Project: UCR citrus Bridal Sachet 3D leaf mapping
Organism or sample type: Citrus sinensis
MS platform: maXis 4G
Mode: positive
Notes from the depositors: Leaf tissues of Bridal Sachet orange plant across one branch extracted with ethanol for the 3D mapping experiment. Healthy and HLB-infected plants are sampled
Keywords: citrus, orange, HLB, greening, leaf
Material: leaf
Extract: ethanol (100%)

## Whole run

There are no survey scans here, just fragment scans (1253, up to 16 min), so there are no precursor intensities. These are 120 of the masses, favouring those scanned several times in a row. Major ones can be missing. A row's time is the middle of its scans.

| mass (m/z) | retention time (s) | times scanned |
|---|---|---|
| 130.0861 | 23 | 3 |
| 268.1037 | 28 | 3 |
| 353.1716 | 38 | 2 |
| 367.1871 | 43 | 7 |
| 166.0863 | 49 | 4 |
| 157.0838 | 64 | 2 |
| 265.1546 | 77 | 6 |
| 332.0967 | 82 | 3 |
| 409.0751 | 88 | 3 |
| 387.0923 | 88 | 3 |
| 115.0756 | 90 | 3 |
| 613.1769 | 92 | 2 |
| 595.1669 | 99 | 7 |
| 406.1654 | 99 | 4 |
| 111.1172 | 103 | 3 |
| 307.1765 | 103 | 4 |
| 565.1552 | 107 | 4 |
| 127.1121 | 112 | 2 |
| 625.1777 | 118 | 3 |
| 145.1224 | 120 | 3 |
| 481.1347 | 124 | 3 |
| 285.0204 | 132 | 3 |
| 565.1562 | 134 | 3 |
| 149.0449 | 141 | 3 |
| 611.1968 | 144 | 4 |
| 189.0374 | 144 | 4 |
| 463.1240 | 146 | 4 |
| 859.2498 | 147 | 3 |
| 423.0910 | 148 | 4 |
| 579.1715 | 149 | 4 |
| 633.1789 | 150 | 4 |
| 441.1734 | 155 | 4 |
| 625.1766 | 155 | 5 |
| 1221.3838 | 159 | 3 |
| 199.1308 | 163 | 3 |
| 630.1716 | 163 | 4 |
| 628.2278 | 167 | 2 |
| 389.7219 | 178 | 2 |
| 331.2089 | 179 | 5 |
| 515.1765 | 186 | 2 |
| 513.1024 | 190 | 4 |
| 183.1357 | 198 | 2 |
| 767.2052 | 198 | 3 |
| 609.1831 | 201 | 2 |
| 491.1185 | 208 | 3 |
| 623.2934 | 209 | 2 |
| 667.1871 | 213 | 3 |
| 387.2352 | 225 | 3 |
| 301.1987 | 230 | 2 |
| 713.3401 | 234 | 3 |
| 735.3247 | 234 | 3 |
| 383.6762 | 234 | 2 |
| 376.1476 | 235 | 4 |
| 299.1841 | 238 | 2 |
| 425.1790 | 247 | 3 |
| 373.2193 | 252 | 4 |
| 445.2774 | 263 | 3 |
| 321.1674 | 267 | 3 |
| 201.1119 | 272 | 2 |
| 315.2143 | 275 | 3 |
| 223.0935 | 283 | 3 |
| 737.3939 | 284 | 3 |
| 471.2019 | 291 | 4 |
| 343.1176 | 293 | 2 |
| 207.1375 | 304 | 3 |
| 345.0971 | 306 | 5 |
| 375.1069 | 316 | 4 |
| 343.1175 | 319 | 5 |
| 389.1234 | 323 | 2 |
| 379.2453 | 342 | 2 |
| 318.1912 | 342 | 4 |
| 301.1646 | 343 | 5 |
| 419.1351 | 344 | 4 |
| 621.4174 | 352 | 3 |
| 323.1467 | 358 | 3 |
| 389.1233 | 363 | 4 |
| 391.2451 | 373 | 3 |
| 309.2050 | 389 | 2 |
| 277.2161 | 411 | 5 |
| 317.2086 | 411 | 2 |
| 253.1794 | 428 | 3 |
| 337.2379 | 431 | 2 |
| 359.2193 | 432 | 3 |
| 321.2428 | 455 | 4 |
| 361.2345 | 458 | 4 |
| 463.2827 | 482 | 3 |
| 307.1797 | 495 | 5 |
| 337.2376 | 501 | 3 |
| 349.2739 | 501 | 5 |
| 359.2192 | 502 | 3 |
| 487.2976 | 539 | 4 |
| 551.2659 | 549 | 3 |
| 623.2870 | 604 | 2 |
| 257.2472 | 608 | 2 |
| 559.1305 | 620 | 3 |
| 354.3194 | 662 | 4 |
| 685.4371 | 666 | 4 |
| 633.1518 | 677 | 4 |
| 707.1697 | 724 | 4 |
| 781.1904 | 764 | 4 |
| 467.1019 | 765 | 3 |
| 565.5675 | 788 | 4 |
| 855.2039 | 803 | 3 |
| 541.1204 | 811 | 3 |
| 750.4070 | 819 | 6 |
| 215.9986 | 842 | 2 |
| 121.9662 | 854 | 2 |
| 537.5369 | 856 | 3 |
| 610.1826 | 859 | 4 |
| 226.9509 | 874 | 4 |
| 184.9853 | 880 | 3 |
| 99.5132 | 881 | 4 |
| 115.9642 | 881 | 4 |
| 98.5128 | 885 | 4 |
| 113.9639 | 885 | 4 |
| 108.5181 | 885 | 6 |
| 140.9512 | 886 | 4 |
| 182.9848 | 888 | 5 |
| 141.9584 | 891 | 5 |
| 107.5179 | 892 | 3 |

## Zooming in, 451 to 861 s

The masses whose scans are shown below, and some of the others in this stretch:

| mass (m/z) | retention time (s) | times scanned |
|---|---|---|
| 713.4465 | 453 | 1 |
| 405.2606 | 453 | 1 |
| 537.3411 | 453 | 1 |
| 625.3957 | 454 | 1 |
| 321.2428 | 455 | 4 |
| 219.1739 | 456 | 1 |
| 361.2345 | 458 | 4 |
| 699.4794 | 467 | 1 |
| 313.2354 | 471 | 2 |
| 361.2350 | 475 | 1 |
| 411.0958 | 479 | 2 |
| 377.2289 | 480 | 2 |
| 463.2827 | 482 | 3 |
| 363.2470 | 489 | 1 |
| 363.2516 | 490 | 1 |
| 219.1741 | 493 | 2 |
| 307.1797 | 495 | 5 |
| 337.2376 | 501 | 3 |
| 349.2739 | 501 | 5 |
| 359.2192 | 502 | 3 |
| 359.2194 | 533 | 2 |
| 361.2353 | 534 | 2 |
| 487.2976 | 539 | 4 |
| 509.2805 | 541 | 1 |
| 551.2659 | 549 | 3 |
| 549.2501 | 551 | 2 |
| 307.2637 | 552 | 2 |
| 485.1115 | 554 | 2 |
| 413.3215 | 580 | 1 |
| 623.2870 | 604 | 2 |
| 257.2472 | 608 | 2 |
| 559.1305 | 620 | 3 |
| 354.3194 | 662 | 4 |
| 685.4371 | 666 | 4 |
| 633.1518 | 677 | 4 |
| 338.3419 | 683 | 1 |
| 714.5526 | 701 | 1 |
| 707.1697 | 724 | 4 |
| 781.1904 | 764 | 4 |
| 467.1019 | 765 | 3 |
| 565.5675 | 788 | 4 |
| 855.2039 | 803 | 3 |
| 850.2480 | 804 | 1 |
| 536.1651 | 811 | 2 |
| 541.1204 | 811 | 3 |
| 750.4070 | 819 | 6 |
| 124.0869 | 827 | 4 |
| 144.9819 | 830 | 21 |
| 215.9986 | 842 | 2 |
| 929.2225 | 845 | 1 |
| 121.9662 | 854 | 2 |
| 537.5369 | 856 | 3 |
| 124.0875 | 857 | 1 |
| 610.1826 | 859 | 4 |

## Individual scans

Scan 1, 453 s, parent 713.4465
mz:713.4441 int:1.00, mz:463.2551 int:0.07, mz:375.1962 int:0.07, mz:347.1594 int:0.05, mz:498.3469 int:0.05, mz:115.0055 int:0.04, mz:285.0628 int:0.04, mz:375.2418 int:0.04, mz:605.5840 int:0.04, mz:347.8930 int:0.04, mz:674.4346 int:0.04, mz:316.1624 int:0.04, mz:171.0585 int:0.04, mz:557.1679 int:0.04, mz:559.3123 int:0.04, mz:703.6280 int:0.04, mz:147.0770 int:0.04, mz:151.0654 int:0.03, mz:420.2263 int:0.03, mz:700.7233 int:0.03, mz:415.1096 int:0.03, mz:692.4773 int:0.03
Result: Composition C36H66NaO12+; not identified further. Another ion of the same compound would help confirm this.

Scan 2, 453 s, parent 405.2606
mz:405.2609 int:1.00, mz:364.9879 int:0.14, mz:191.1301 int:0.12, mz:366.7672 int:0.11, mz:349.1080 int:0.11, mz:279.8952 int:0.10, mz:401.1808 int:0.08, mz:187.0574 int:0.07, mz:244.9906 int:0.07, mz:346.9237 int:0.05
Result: Tentative composition C22H38NaO5+. Another ion of the same compound would help confirm this.

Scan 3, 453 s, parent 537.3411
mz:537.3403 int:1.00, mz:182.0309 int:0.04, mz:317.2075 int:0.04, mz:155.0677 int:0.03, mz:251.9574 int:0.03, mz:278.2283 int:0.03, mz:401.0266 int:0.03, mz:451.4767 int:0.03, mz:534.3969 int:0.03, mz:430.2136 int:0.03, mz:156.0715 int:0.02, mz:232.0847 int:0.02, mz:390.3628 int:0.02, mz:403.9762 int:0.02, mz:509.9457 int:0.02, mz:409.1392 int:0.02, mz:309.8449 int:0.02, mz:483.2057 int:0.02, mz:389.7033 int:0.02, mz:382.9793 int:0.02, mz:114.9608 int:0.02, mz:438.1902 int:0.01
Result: Tentative composition C28H50NaO8+. Another ion of the same compound would help confirm this.

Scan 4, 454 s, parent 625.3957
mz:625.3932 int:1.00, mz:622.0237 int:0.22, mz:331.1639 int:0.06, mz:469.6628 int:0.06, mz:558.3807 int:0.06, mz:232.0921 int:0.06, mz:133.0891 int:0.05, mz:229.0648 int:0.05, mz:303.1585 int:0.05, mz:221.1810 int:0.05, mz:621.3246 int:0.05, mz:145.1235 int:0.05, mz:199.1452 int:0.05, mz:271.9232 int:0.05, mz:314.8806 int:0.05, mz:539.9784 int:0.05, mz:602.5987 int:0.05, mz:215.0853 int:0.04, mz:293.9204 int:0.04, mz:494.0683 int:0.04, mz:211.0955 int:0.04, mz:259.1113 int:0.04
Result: Composition C32H58NaO10+; not identified further. Another ion of the same compound would help confirm this.

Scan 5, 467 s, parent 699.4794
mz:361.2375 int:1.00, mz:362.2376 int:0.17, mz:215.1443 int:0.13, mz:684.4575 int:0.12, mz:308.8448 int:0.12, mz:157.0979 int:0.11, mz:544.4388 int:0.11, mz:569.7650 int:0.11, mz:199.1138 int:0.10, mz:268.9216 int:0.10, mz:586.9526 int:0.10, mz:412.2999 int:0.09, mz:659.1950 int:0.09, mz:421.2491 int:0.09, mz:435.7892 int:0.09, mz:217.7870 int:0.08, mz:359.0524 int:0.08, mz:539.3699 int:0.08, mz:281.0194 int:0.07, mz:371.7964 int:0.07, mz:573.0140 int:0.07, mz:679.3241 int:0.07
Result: Tentatively CC(C)(C)CC(C)(C)c1ccc(OCCOCCOCCO)cc1 (C20H34O4, [2M+Na]+). Another ion of the same compound would help confirm this. Estimated probability 0.70.
Annotated peaks: 215.1443: C15H19O+; 361.2375: C22H33O4+; 539.3699: C32H52NaO5+ (C8H16O3 lost)

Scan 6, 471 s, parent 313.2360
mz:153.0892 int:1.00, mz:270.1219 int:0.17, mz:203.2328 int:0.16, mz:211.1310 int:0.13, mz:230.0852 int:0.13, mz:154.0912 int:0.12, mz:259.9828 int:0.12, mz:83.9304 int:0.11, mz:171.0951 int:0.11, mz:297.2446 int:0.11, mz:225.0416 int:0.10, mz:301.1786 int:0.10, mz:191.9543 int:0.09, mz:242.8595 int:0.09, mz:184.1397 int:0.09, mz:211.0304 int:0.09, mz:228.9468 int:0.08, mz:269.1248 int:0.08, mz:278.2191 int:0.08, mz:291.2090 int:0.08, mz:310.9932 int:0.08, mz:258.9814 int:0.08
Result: Composition C16H34NaO4+; not identified further. Another ion of the same compound would help confirm this.

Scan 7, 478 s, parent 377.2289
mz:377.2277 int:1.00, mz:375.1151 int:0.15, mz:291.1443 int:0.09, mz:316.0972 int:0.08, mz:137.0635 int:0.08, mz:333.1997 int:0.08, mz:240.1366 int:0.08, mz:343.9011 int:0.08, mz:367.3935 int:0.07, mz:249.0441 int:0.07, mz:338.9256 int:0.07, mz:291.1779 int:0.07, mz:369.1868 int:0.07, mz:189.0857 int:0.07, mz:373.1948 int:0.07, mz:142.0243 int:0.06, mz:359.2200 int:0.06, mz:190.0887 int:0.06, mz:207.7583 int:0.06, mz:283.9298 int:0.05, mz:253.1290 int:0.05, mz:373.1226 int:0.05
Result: Tentative composition C20H34NaO5+. A better scan would help confirm this.

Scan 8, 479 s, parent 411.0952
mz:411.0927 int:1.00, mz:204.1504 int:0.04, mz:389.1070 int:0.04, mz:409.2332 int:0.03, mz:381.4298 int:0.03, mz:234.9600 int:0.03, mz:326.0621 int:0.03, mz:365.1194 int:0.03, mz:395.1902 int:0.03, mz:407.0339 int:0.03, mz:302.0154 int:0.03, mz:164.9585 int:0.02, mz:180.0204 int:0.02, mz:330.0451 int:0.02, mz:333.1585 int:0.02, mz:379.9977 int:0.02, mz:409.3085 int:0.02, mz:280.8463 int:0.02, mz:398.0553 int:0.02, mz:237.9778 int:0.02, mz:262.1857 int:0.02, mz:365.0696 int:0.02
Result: Tentative composition C20H15F3N2NaO3+. Another ion of the same compound would help confirm this.

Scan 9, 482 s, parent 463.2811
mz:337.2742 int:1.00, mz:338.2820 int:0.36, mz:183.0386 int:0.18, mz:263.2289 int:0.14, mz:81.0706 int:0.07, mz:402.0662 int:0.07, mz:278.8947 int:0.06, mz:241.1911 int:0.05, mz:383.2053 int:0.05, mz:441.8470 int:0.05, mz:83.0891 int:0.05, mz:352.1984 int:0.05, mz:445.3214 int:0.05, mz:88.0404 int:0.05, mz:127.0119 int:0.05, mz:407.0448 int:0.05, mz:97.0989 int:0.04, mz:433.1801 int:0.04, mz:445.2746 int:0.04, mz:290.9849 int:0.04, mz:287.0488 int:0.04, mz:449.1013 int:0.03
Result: Tentatively CCCCCC=CCC=CCCCCCCCC(=O)OCC(O)COP(=O)(O)OCC or a related isomer (C23H43O7P, [M+H]+). A better scan would help confirm this. Estimated probability 0.61.
Annotated peaks: 81.0706: C6H9+; 337.2742: C21H37O3+ (C2H7O4P lost)

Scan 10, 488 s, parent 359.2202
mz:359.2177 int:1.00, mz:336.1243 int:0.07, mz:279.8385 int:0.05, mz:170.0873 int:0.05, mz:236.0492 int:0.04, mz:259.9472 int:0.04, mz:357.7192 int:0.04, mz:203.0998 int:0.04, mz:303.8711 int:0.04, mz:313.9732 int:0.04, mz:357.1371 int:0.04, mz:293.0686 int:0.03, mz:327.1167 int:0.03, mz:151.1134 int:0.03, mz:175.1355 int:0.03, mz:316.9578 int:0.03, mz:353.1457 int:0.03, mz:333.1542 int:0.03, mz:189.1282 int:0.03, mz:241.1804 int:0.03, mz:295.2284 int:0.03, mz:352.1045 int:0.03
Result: Tentative composition C20H32NaO4+. A better scan would help confirm this.

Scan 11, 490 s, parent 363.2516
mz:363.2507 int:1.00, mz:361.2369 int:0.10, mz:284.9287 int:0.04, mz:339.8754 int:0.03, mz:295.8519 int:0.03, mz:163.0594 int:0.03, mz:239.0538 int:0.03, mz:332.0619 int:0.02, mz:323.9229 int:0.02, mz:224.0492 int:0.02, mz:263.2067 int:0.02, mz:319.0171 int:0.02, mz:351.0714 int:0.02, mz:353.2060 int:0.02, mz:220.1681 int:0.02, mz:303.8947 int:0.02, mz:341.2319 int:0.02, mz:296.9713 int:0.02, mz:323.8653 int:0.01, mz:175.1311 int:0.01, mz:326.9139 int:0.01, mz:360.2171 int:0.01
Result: Tentative composition C20H36NaO4+. A better scan would help confirm this.

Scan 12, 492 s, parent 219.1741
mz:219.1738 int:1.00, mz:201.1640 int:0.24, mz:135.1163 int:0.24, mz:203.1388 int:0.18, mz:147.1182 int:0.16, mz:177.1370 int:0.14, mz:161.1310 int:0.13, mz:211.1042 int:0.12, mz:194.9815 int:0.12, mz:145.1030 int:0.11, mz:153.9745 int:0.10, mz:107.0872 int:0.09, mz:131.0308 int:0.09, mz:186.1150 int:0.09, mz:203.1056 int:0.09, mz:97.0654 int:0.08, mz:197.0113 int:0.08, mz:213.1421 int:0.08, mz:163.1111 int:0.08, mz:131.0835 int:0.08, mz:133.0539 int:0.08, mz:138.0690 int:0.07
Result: Composition C15H23O+; not identified further.

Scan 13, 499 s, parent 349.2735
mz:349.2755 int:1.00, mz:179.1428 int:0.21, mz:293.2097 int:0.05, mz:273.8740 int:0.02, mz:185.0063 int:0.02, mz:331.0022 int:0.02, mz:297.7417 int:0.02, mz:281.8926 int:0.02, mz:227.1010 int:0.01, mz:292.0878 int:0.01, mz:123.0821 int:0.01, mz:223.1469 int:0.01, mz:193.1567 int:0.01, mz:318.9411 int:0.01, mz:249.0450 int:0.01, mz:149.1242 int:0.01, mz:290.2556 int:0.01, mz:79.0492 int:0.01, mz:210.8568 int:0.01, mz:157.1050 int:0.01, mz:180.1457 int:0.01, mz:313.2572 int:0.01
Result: Tentative composition C22H37O3+. Estimated probability 0.72.
Chance of each structure for C22H36O3 [M+H]+: 12,15-Epoxy-13,14-dimethyleicosa-10,12,14-trienoic acid, CCCCCc1oc(C=CCCCCCCCCC(=O)O)c(C)c1C (0.15); CCCC=Cc1oc(CCCCCCCCCCC(=O)O)c(C)c1C (0.08); other (0.77)
Annotated peaks: 179.1428: C12H19O+ (C10H18O2 lost); 193.1567: C13H21O+ (C9H16O2 lost); 293.2097: C18H29O3+ (C4H8 lost); 349.2755: C22H37O3+ precursor

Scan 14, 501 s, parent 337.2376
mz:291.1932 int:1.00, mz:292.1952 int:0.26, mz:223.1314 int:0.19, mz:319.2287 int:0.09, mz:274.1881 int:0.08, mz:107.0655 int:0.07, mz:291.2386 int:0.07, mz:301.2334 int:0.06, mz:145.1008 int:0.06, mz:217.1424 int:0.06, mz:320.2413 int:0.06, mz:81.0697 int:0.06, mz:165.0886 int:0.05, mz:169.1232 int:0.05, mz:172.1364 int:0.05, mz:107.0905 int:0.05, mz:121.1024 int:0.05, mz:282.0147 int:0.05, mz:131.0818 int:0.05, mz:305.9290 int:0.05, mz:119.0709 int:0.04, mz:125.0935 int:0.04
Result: Likely formula C20H32O4 ([M+H]+, ion C20H33O4+). Estimated probability 0.72.
Annotated peaks: 81.0697: C6H9+; 119.0709: C5H11O3+; 145.1008: C11H13+ (C9H20O4 lost); 169.1232: C10H17O2+ (C10H16O2 lost); 217.1424: C11H21O4+ (C9H12 lost); 223.1314: C13H19O3+ (C7H14O lost); 291.1932: C18H27O3+ (C2H6O lost)

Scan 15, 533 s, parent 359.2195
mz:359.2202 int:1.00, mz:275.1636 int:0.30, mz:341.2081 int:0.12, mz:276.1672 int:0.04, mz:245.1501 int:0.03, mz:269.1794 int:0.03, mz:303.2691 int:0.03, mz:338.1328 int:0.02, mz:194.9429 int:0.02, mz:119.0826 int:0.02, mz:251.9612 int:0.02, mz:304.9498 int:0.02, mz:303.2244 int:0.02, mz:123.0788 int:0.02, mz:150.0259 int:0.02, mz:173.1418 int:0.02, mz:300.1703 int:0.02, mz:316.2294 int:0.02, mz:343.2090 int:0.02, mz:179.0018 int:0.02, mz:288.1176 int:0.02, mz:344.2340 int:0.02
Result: Tentative composition C22H31O4+. A better scan would help confirm this. Estimated probability 0.72.
Chance of each structure for C22H30O4 [M+H]+: C=C(C)C1CC23C(=O)C(C(=O)C(C)CC)=C(O)C(C)(CC2C1(C)C)C3=O (0.09); CCC(C)C(=O)c1c(O)cc(OC)c2c1OC1(C)C=CC(C(C)C)CC21 (0.04); COc1cc(O)c(C(=O)CC(C)C)c2c1C1CC(C(C)C)C=CC1(C)O2 (0.03); lalibinone C, C=C(C)C1CC23C(=O)C(C)(CC2C1(C)C)C(=O)C(C(=O)C(C)CC)=C3O (0.03); other (0.81)
Annotated peaks: 123.0788: C8H11O+; 275.1636: C17H23O3+ (C5H8O lost); 341.2081: C22H29O3+ (H2O lost); 359.2202: C22H31O4+ precursor

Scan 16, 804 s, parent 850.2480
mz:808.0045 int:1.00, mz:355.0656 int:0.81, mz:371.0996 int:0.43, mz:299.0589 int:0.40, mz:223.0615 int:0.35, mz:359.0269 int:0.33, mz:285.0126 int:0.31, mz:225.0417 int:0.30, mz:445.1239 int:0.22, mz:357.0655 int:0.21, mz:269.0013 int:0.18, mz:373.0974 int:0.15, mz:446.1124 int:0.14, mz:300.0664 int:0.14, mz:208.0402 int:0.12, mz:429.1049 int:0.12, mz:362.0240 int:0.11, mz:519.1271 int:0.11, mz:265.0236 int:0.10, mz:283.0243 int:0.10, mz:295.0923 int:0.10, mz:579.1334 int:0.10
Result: Reads as siloxane background ion. A better scan would help confirm this. Estimated probability 0.93.

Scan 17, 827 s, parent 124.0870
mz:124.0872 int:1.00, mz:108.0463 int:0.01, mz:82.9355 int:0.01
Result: Tentative composition C6H10N3+. A better scan would help confirm this.

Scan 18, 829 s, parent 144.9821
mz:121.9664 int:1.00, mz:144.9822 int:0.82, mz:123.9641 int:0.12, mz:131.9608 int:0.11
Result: Reads as inorganic or metal-containing ion. Estimated probability 0.80.

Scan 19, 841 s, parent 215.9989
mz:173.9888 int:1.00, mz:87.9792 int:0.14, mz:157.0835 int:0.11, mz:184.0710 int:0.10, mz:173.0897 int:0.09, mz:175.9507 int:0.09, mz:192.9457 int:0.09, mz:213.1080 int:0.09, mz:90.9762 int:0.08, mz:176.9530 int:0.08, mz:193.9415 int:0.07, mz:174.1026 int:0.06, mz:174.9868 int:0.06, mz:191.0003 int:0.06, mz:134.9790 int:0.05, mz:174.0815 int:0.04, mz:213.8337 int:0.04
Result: Reads as inorganic or metal-containing ion. A better scan would help confirm this. Estimated probability 0.78.

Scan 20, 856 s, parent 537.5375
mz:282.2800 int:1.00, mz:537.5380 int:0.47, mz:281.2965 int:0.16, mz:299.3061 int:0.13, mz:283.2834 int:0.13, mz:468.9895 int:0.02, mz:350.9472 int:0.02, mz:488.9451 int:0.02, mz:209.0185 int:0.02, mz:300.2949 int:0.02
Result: Tentatively N-[2-(hexadecanoylamino)ethyl]hexadecanamide, CCCCCCCCCCCCCCCC(=O)NCCNC(=O)CCCCCCCCCCCCCCC or a related isomer (C34H68N2O2, [M+H]+). Estimated probability 0.65. Likely class: Fatty Acyls.
Annotated peaks: 281.2965: C18H37N2+; 282.2800: C18H36NO+; 299.3061: C18H39N2O+; 537.5380: C34H69N2O2+ precursor

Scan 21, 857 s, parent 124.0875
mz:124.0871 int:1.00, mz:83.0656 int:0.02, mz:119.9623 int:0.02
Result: Tentative composition C6H10N3+. A better scan would help confirm this.

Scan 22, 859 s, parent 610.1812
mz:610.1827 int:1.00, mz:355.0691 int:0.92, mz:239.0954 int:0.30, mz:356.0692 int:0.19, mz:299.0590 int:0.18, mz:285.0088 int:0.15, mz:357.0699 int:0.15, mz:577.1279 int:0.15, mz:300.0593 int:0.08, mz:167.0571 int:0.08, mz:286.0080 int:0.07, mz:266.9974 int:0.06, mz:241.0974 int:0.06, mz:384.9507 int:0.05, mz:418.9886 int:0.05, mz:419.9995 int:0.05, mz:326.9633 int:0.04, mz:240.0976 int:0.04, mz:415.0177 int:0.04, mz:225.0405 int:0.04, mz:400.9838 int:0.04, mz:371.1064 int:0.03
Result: Reads as siloxane background ion. Estimated probability 0.95.

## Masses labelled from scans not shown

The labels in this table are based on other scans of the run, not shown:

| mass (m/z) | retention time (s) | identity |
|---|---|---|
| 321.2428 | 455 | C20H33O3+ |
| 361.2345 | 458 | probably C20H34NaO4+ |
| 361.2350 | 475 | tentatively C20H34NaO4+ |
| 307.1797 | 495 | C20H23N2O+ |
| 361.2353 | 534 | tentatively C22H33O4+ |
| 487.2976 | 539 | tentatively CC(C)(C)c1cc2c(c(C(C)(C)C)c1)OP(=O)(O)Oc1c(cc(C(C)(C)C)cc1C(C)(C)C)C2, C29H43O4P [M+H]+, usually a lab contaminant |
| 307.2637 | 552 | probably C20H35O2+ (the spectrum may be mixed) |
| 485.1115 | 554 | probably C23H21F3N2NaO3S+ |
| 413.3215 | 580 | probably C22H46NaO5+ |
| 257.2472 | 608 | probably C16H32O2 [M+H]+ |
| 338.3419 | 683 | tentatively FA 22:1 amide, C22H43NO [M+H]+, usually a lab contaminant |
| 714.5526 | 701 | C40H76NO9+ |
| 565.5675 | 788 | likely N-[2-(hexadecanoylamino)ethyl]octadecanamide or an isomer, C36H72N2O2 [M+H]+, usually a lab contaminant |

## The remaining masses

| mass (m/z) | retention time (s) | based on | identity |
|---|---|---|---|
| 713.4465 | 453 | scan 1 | probably C36H66NaO12+ |
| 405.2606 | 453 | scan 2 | tentatively C22H38NaO5+ |
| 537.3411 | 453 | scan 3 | tentatively C28H50NaO8+ |
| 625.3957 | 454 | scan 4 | probably C32H58NaO10+ |
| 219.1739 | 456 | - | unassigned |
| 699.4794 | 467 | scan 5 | tentatively CC(C)(C)CC(C)(C)c1ccc(OCCOCCOCCO)cc1, C20H34O4 [2M+Na]+, usually a lab contaminant |
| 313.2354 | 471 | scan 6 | probably C16H34NaO4+ |
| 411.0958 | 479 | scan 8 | tentatively C20H15F3N2NaO3+ |
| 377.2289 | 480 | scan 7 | tentatively C20H34NaO5+ |
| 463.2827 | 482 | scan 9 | tentatively CCCCCC=CCC=CCCCCCCCC(=O)OCC(O)COP(=O)(O)OCC or an isomer, C23H43O7P [M+H]+ |
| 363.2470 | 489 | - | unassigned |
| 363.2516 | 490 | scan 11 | tentatively C20H36NaO4+ |
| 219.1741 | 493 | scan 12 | probably C15H23O+ |
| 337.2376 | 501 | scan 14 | probably C20H32O4 [M+H]+ |
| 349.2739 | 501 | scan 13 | tentatively C22H37O3+ |
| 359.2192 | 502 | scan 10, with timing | probably [M+Na]+ of the molecule that gives 337.2376 (C20H32O4) |
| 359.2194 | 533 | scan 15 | tentatively C22H31O4+ |
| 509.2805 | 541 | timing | probably [M+Na]+ of the molecule that gives 487.2976 (C29H43O4P), usually a lab contaminant |
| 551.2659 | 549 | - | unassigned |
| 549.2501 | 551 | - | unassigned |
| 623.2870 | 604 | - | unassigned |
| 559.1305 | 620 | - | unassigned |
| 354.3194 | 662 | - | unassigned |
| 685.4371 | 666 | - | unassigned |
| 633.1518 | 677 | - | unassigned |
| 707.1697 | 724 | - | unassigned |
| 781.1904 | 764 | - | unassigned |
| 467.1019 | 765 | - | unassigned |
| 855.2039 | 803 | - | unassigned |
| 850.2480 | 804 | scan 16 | probably a siloxane background ion |
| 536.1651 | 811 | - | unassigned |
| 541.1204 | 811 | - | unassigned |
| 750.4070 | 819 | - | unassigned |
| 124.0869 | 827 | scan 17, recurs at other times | tentatively C6H10N3+ (perhaps background, or a peak's tail) |
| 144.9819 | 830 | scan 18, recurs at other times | probably an inorganic or metal-containing ion (perhaps background, or a peak's tail) |
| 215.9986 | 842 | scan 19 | probably an inorganic or metal-containing ion |
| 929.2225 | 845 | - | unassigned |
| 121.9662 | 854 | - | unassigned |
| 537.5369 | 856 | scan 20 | tentatively N-[2-(hexadecanoylamino)ethyl]hexadecanamide or an isomer, C34H68N2O2 [M+H]+, usually a lab contaminant |
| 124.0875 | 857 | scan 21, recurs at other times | tentatively C6H10N3+ (perhaps background, or a peak's tail) |
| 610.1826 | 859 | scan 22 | probably a siloxane background ion |

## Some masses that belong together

- At 501 s, 2 masses probably come from one molecule, C20H32O4: 337.2376 [M+H]+ and 359.2192 [M+Na]+.
- At 539 s, 2 masses probably come from one molecule, tentatively CC(C)(C)c1cc2c(c(C(C)(C)C)c1)OP(=O)(O)Oc1c(cc(C(C)(C)C)cc1C(C)(C)C)C2 (C29H43O4P), usually a lab contaminant: 487.2976 [M+H]+ and 509.2805 [M+Na]+.